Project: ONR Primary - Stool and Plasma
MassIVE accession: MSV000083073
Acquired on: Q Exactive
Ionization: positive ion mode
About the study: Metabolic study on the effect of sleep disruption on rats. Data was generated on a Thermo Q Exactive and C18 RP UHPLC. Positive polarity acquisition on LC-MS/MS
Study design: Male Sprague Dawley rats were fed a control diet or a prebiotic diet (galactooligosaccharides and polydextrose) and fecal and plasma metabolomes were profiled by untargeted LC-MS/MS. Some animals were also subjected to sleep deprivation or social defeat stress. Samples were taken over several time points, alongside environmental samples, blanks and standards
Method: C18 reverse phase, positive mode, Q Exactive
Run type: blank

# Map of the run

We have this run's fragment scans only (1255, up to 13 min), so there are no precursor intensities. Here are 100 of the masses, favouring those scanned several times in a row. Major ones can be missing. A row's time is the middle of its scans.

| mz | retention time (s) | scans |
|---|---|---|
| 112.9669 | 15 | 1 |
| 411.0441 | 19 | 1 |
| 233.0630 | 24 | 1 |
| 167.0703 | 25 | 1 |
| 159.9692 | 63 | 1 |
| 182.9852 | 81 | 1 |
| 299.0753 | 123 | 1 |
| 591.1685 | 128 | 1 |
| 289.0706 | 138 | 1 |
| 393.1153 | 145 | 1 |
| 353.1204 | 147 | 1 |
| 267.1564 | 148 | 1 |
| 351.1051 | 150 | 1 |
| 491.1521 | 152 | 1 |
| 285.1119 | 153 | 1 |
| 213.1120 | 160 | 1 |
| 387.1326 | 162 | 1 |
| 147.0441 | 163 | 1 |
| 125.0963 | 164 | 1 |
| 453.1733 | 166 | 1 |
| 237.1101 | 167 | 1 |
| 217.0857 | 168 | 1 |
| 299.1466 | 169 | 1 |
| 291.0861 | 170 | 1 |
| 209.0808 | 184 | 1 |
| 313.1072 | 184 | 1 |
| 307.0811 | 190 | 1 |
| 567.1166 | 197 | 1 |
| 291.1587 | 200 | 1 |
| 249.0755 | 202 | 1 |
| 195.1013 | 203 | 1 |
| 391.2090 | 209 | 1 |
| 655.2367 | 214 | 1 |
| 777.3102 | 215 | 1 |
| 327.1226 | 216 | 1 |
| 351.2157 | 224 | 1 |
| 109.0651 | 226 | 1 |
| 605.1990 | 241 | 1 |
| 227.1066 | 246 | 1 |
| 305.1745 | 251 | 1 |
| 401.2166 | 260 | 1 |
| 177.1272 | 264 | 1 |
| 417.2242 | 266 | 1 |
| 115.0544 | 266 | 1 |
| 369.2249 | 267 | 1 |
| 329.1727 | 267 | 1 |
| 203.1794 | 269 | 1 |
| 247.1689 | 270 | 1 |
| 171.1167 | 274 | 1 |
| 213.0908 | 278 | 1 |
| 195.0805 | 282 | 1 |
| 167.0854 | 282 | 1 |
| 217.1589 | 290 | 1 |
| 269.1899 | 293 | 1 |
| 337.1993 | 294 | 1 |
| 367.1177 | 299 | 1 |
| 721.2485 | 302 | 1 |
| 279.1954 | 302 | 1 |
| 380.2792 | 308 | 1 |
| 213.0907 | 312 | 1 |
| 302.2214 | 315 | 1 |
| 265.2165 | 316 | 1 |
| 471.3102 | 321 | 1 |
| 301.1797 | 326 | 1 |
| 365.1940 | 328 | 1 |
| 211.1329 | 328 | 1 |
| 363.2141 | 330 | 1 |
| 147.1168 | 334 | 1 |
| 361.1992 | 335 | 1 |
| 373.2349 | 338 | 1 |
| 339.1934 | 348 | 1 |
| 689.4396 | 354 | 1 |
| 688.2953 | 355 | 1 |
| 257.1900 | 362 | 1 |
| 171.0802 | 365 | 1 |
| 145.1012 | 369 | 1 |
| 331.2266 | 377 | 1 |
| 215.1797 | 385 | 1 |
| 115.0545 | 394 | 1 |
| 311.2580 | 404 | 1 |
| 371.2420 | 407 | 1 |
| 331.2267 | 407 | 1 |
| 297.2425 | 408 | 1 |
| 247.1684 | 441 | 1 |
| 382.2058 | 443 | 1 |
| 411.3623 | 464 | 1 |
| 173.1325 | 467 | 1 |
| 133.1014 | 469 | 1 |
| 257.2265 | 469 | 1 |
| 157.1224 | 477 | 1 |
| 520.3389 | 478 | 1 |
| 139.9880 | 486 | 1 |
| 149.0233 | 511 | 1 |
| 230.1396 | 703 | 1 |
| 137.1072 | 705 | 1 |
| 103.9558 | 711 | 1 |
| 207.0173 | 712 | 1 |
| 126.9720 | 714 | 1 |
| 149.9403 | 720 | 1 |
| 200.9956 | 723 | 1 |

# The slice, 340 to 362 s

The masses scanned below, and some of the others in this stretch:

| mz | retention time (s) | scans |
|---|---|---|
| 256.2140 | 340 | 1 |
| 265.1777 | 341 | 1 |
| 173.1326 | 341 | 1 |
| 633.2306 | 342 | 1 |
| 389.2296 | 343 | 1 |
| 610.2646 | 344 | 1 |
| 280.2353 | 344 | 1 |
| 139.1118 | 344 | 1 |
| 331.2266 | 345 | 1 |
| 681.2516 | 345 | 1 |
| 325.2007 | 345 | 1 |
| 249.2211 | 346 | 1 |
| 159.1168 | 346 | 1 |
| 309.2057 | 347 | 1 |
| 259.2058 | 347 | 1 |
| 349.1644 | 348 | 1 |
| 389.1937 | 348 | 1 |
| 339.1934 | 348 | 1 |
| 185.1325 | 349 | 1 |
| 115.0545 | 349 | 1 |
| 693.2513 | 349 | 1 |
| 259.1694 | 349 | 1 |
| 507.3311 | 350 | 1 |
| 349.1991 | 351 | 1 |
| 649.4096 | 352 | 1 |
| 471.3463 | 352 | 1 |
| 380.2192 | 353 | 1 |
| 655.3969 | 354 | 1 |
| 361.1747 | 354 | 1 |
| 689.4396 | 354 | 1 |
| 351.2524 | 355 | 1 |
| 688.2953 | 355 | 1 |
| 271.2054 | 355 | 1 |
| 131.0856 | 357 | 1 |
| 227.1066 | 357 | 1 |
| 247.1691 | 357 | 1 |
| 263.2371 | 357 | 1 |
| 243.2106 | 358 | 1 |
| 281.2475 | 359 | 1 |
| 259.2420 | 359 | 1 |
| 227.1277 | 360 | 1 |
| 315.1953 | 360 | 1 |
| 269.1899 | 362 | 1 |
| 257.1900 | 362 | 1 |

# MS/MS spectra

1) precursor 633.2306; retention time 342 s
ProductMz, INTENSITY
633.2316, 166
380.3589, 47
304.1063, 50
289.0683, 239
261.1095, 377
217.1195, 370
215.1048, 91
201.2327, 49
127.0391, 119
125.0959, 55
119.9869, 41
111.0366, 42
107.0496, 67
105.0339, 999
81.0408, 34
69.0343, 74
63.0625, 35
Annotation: Small ions: 127.0391 C6H7O3+, 125.0959 C8H13O+, 107.0496 C7H7O+. Formula: undetermined. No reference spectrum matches.

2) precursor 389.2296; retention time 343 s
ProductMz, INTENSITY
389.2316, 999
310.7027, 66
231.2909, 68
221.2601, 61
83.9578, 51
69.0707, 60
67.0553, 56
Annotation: Best ion formula, uncertain: C21H34NaO5+. A better scan would help confirm this.

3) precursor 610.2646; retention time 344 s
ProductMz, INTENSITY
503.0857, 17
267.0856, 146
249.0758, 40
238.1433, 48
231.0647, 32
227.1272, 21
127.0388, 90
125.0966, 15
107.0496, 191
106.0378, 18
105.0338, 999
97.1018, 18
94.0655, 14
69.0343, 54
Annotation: Small ions: 127.0388 C6H7O3+, 107.0496 C7H7O+. Formula: undetermined. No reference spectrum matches.

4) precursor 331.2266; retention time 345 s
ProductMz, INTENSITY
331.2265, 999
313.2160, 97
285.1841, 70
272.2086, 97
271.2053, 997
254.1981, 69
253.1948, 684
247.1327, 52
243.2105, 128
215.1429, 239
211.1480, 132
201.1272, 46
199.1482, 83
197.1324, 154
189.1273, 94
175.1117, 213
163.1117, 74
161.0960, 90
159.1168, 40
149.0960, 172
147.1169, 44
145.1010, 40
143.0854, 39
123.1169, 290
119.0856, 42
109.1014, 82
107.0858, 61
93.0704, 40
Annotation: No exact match. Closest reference: 7-hydroxy-1,4a-dimethyl-9-oxo-7-propan-2-yl-2,3,4,4b,5,6,10,10a-octahydrophenanthrene-1-carboxylic acid, CC(C)C1(O)C=C2C(=O)CC3C(C)(C(=O)O)CCCC3(C)C2CC1 ([M+H-H2O]+ 317.2111), shifted by +14.0157 (+CH2). That gives C21H31O3+. Reads as one more CH2 (methylated form or homolog). The scaffold is a hypothesis.
Annotated peaks: 93.0704 = C7H9+ | 107.0858 = C8H11+ | 109.1014 = C8H13+ | 119.0856 = C9H11+ | 123.1169 = C9H15+ | 145.1010 = C11H13+ | 147.1169 = C11H15+ | 149.0960 = C10H13O+ | 159.1168 = C12H15+ | 161.0960 = C11H13O+ | 163.1117 = C11H15O+ | 175.1117 = C12H15O+ | 189.1273 = C13H17O+ | 197.1324 = C15H17+ | 199.1482 = C15H19+ | 201.1272 = C14H17O+ | 211.1480 = C16H19+ | 215.1429 = C15H19O+ | 243.2105 = C18H27+ (loss of C3H4O3) | 247.1327 = C15H19O3+ (loss of C6H12) | 253.1948 = C19H25+ (loss of C2H6O3) | 271.2053 = C19H27O+ (loss of C2H4O2) | 313.2160 = C21H29O2+ (loss of H2O) | 331.2265 = C21H31O3+ (precursor)

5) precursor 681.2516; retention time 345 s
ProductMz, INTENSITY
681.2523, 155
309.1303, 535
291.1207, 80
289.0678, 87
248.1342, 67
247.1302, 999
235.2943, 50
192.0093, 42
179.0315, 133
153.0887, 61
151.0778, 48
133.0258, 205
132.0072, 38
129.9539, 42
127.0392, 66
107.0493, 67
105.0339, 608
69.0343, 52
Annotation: Small ions: 127.0392 C6H7O3+, 107.0493 C7H7O+. Formula: undetermined. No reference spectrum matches.

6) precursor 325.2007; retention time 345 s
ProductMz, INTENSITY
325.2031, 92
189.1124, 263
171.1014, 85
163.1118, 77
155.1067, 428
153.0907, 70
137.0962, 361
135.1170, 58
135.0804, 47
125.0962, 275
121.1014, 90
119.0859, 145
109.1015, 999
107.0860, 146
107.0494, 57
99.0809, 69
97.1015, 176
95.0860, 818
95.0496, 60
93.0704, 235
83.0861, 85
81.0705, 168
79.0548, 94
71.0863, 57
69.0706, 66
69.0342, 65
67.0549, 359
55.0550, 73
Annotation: Best ion formula, uncertain: C18H29O5+. Confidence 0.85.
Annotated peaks: 55.0550 = C4H7+ | 67.0549 = C5H7+ | 69.0342 = C4H5O+ | 69.0706 = C5H9+ | 71.0863 = C5H11+ | 79.0548 = C6H7+ | 81.0705 = C6H9+ | 83.0861 = C6H11+ | 93.0704 = C7H9+ | 95.0496 = C6H7O+ | 95.0860 = C7H11+ | 97.1015 = C7H13+ | 99.0809 = C6H11O+ | 107.0494 = C7H7O+ | 107.0860 = C8H11+ | 109.1015 = C8H13+ | 119.0859 = C9H11+ | 121.1014 = C9H13+ | 125.0962 = C8H13O+ | 135.0804 = C9H11O+ | 135.1170 = C10H15+ | 137.0962 = C9H13O+ | 153.0907 = C9H13O2+ | 155.1067 = C9H15O2+ | 163.1118 = C11H15O+ | 171.1014 = C9H15O3+ | 189.1124 = C9H17O4+ | 325.2031 = C18H29O5+ (precursor)

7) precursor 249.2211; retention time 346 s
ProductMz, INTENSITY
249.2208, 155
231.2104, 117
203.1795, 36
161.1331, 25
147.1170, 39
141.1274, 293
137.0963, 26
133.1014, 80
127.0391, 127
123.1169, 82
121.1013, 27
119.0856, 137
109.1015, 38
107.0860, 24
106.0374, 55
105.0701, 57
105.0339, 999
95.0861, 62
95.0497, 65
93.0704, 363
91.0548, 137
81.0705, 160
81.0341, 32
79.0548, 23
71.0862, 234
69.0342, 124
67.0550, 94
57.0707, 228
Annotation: Ion formula C17H29O+; adduct and structure open. Confidence 0.99.
Annotated peaks: 57.0707 = C4H9+ | 67.0550 = C5H7+ | 69.0342 = C4H5O+ | 71.0862 = C5H11+ | 81.0705 = C6H9+ | 91.0548 = C7H7+ | 93.0704 = C7H9+ | 95.0497 = C6H7O+ | 95.0861 = C7H11+ | 105.0701 = C8H9+ | 119.0856 = C9H11+ | 123.1169 = C9H15+ | 133.1014 = C10H13+ | 141.1274 = C9H17O+ | 231.2104 = C17H27+ (loss of H2O) | 249.2208 = C17H29O+ (precursor)

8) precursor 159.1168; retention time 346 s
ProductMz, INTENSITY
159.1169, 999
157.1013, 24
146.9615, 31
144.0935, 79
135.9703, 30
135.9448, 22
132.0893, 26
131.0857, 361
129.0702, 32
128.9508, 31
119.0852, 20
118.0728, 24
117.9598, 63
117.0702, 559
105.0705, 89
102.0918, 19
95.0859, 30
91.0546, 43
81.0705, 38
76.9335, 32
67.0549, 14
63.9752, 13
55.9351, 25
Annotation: Ion formula C12H15+; adduct and structure open. Confidence 1.00.
Annotated peaks: 81.0705 = C6H9+ (loss of C6H6) | 91.0546 = C7H7+ (loss of C5H8) | 95.0859 = C7H11+ (loss of C5H4) | 105.0705 = C8H9+ (loss of C4H6) | 117.0702 = C9H9+ (loss of C3H6) | 129.0702 = C10H9+ (loss of C2H6) | 131.0857 = C10H11+ (loss of C2H4) | 144.0935 = C11H12+• | 159.1169 = C12H15+ (precursor)

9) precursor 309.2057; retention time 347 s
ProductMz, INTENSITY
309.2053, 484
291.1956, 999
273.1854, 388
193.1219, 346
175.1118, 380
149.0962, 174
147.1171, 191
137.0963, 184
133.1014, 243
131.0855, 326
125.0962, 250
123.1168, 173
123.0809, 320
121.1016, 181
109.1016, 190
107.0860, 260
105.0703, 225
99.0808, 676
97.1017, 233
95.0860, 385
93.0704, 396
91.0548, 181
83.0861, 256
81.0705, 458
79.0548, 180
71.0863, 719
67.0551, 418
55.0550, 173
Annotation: Ion formula C18H29O4+; adduct and structure open. Confidence 1.00.
Annotated peaks: 55.0550 = C4H7+ | 67.0551 = C5H7+ | 71.0863 = C5H11+ | 79.0548 = C6H7+ | 81.0705 = C6H9+ | 83.0861 = C6H11+ | 91.0548 = C7H7+ | 93.0704 = C7H9+ | 95.0860 = C7H11+ | 97.1017 = C7H13+ | 99.0808 = C6H11O+ | 105.0703 = C8H9+ | 107.0860 = C8H11+ | 109.1016 = C8H13+ | 121.1016 = C9H13+ | 123.0809 = C8H11O+ | 123.1168 = C9H15+ | 125.0962 = C8H13O+ | 131.0855 = C10H11+ | 133.1014 = C10H13+ | 137.0963 = C9H13O+ | 147.1171 = C11H15+ | 149.0962 = C10H13O+ | 175.1118 = C12H15O+ | 193.1219 = C12H17O2+ | 273.1854 = C18H25O2+ (loss of 2 H2O) | 291.1956 = C18H27O3+ (loss of H2O) | 309.2053 = C18H29O4+ (precursor)

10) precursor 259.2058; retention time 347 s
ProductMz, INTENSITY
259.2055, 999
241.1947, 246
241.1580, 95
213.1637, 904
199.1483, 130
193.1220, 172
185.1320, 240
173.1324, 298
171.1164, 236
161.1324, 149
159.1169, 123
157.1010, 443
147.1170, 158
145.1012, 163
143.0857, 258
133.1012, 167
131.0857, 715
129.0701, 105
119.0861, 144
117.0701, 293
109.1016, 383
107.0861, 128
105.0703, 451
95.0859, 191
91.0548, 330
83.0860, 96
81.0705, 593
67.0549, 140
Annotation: Ion formula C18H27O+; adduct and structure open. Confidence 1.00. Likely class: Fatty Acyls.
Annotated peaks: 67.0549 = C5H7+ | 81.0705 = C6H9+ | 83.0860 = C6H11+ | 91.0548 = C7H7+ | 95.0859 = C7H11+ | 105.0703 = C8H9+ | 107.0861 = C8H11+ | 109.1016 = C8H13+ | 117.0701 = C9H9+ | 119.0861 = C9H11+ | 129.0701 = C10H9+ | 131.0857 = C10H11+ | 133.1012 = C10H13+ | 143.0857 = C11H11+ | 145.1012 = C11H13+ | 147.1170 = C11H15+ | 157.1010 = C12H13+ | 159.1169 = C12H15+ | 161.1324 = C12H17+ (loss of C6H10O) | 171.1164 = C13H15+ (loss of C5H12O) | 173.1324 = C13H17+ (loss of C5H10O) | 185.1320 = C14H17+ (loss of C4H10O) | 199.1483 = C15H19+ (loss of C3H8O) | 213.1637 = C16H21+ (loss of C2H6O) | 241.1947 = C18H25+ (loss of H2O) | 259.2055 = C18H27O+ (precursor)

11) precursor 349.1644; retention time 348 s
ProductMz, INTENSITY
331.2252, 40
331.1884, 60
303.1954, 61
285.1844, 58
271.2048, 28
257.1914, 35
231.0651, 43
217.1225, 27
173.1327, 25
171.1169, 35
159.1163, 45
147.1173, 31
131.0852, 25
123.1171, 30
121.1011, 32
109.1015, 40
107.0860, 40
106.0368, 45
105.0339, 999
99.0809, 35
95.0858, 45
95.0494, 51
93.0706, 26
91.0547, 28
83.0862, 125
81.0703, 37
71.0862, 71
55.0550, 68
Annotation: Likely formula C19H24O6 ([M+H]+, ion C19H25O6+). Confidence 0.70.
Ranked candidates for C19H24O6 [M+H]+: 6-hydroxy-12-methyl-2,5-dioxooxacyclododecan-4-yl benzoate, CC1CCCCCC(O)C(=O)C(OC(=O)c2ccccc2)CC(=O)O1 0.09 | C=C1CC(OC)(C(OC(=O)c2ccccc2)C(=O)OC)OC(C)C1C 0.05 | none of these 0.86
Annotated peaks: 55.0550 = C4H7+ | 71.0862 = C5H11+ | 83.0862 = C6H11+ | 95.0494 = C6H7O+ | 95.0858 = C7H11+ | 105.0339 = C7H5O+ | 107.0860 = C8H11+ | 159.1163 = C12H15+ | 231.0651 = C13H11O4+

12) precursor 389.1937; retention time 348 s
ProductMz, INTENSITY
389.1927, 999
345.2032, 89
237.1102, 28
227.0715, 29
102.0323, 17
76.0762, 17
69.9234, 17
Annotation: Best ion formula, uncertain: C20H30NaO6+. Confidence 0.86.
Annotated peaks: 237.1102 = C11H18NaO4+ | 345.2032 = C19H30NaO4+ (loss of CO2) | 389.1927 = C20H30NaO6+ (precursor)

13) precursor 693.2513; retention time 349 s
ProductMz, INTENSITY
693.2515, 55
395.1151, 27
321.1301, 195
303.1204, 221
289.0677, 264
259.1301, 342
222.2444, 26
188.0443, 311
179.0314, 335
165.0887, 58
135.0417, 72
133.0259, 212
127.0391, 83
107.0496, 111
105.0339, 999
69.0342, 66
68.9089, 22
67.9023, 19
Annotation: Small ions: 127.0391 C6H7O3+, 107.0496 C7H7O+. Formula: undetermined. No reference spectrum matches.

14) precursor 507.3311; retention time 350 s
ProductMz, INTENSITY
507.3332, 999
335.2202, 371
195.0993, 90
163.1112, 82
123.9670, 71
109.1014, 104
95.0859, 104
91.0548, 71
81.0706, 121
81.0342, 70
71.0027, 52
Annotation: Small ions: 109.1014 C8H13+, 95.0859 C7H11+, 91.0548 C7H7+. Formula: undetermined. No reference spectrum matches.

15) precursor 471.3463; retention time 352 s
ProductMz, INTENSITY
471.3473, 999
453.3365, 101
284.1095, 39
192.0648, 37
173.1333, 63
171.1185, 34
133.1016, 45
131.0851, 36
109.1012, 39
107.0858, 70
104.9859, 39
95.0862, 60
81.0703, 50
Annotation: Ion formula C30H47O4+; adduct and structure open. Confidence 0.97. Likely class: Prenol lipids.
Annotated peaks: 81.0703 = C6H9+ | 95.0862 = C7H11+ | 107.0858 = C8H11+ | 109.1012 = C8H13+ | 131.0851 = C10H11+ | 133.1016 = C10H13+ | 173.1333 = C13H17+ | 453.3365 = C30H45O3+ (loss of H2O) | 471.3473 = C30H47O4+ (precursor)

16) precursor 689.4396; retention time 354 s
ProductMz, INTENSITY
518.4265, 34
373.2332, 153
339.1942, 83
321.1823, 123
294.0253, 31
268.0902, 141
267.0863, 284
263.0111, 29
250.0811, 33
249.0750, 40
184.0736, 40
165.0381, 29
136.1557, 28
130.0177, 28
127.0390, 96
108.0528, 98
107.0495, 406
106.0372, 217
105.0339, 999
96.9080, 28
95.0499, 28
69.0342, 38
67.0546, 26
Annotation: Small ions: 127.0390 C6H7O3+, 107.0495 C7H7O+. Formula: undetermined. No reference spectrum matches.

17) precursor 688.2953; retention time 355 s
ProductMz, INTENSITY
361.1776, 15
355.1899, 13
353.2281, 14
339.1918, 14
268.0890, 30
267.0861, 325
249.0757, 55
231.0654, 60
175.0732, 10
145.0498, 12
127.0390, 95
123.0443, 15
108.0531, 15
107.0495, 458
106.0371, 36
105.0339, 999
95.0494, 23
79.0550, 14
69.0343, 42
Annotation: Small ions: 127.0390 C6H7O3+, 107.0495 C7H7O+. Formula: undetermined. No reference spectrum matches.

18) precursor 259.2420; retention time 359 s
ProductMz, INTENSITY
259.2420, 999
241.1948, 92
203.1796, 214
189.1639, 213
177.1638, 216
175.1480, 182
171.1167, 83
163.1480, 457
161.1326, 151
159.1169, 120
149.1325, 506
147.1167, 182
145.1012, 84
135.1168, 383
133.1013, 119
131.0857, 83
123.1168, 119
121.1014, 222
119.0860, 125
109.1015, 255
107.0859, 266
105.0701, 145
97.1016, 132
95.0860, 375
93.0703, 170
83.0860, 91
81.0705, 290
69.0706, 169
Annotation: Ion formula C19H31+; adduct and structure open. Confidence 1.00.
Annotated peaks: 69.0706 = C5H9+ | 81.0705 = C6H9+ | 83.0860 = C6H11+ | 93.0703 = C7H9+ | 95.0860 = C7H11+ | 97.1016 = C7H13+ | 105.0701 = C8H9+ | 107.0859 = C8H11+ | 109.1015 = C8H13+ | 119.0860 = C9H11+ | 121.1014 = C9H13+ | 123.1168 = C9H15+ | 131.0857 = C10H11+ | 133.1013 = C10H13+ | 135.1168 = C10H15+ | 145.1012 = C11H13+ | 147.1167 = C11H15+ | 149.1325 = C11H17+ | 159.1169 = C12H15+ | 161.1326 = C12H17+ (loss of C7H14) | 163.1480 = C12H19+ (loss of C7H12) | 175.1480 = C13H19+ (loss of C6H12) | 177.1638 = C13H21+ (loss of C6H10) | 189.1639 = C14H21+ (loss of C5H10) | 203.1796 = C15H23+ (loss of C4H8) | 259.2420 = C19H31+ (precursor)

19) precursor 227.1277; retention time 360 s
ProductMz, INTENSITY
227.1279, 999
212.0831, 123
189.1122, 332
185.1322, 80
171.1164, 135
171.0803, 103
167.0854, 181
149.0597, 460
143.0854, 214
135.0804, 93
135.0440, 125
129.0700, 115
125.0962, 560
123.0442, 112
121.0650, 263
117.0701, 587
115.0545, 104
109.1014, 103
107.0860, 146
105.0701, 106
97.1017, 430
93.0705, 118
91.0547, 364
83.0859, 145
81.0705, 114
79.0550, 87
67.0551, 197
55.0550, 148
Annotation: Best ion formula, uncertain: C12H19O4+. The call may need more than this one scan. Confidence 0.64.
Annotated peaks: 55.0550 = C4H7+ | 67.0551 = C5H7+ | 79.0550 = C6H7+ | 81.0705 = C6H9+ | 83.0859 = C6H11+ | 91.0547 = C7H7+ | 93.0705 = C7H9+ | 97.1017 = C7H13+ | 105.0701 = C8H9+ | 107.0860 = C8H11+ | 109.1014 = C8H13+ | 115.0545 = C9H7+ | 117.0701 = C9H9+ | 121.0650 = C8H9O+ | 123.0442 = C7H7O2+ | 125.0962 = C8H13O+ | 129.0700 = C10H9+ | 135.0804 = C9H11O+ (loss of C3H8O3) | 143.0854 = C11H11+ | 149.0597 = C9H9O2+ | 189.1122 = C9H17O4+ (loss of C3H2) | 227.1279 = C12H19O4+ (precursor)

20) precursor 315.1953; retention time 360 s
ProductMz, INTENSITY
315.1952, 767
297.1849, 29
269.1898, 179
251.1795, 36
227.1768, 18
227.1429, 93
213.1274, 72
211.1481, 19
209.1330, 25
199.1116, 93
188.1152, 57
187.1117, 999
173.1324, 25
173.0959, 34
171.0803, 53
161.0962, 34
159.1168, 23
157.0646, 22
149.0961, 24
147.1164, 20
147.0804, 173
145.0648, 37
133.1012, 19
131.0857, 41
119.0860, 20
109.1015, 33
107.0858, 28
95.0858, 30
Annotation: C20H26O3, seen as [M+H]+. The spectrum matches 1,4a-dimethyl-9-oxo-7-propan-2-yl-3,4,10,10a-tetrahydro-2H-phenanthrene-1-carboxylic acid, CC(C)c1ccc2c(c1)C(=O)CC1C(C)(C(=O)O)CCCC21C (MSI level 2).
Annotated peaks: 131.0857 = C10H11+ | 145.0648 = C10H9O+ | 147.0804 = C10H11O+ | 171.0803 = C12H11O+ | 173.0959 = C12H13O+ | 173.1324 = C13H17+ | 187.1117 = C13H15O+ | 199.1116 = C14H15O+ | 209.1330 = C16H17+ | 213.1274 = C15H17O+ | 227.1429 = C16H19O+ (loss of C4H8O2) | 251.1795 = C19H23+ (loss of CH2O2 + H2O) | 269.1898 = C19H25O+ (loss of CH2O2) | 315.1952 = C20H27O3+ (precursor)

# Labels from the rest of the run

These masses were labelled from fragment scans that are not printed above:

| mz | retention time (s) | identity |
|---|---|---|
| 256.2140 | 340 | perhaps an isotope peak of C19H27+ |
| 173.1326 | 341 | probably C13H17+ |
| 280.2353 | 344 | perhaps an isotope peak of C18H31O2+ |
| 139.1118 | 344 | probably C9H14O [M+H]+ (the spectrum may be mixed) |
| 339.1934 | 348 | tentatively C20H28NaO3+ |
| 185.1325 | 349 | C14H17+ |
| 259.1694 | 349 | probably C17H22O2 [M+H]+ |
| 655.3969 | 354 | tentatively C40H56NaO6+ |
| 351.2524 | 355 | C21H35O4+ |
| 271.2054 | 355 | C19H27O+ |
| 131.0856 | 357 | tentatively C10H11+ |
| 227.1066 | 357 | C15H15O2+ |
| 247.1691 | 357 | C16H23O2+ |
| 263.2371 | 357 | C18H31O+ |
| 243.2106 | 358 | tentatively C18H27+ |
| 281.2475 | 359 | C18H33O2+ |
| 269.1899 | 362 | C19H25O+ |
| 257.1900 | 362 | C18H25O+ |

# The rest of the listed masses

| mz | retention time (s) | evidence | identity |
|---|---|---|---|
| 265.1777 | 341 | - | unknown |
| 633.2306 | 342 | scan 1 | unknown |
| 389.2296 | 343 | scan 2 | tentatively C21H34NaO5+ |
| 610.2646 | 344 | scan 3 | unknown |
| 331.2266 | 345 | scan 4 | C21H31O3+ |
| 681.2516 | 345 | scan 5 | unknown |
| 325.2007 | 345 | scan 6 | tentatively C18H29O5+ |
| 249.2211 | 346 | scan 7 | C17H29O+ |
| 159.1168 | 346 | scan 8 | C12H15+ |
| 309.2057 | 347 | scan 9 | C18H29O4+ |
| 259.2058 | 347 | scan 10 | C18H27O+ |
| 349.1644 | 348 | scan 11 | probably C19H24O6 [M+H]+ |
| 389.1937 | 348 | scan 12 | tentatively C20H30NaO6+ |
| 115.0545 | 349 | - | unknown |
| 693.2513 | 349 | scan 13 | unknown |
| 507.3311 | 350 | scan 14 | unknown |
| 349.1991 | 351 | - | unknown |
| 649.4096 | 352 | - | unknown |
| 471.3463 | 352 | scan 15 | C30H47O4+ |
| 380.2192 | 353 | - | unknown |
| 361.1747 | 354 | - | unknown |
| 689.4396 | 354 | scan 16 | unknown |
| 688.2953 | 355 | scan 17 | unknown |
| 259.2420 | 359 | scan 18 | C19H31+ |
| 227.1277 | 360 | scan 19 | tentatively C12H19O4+ |
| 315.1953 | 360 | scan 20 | putatively 1,4a-dimethyl-9-oxo-7-propan-2-yl-3,4,10,10a-tetrahydro-2H-phenanthrene-1-carboxylic acid, C20H26O3 [M+H]+ |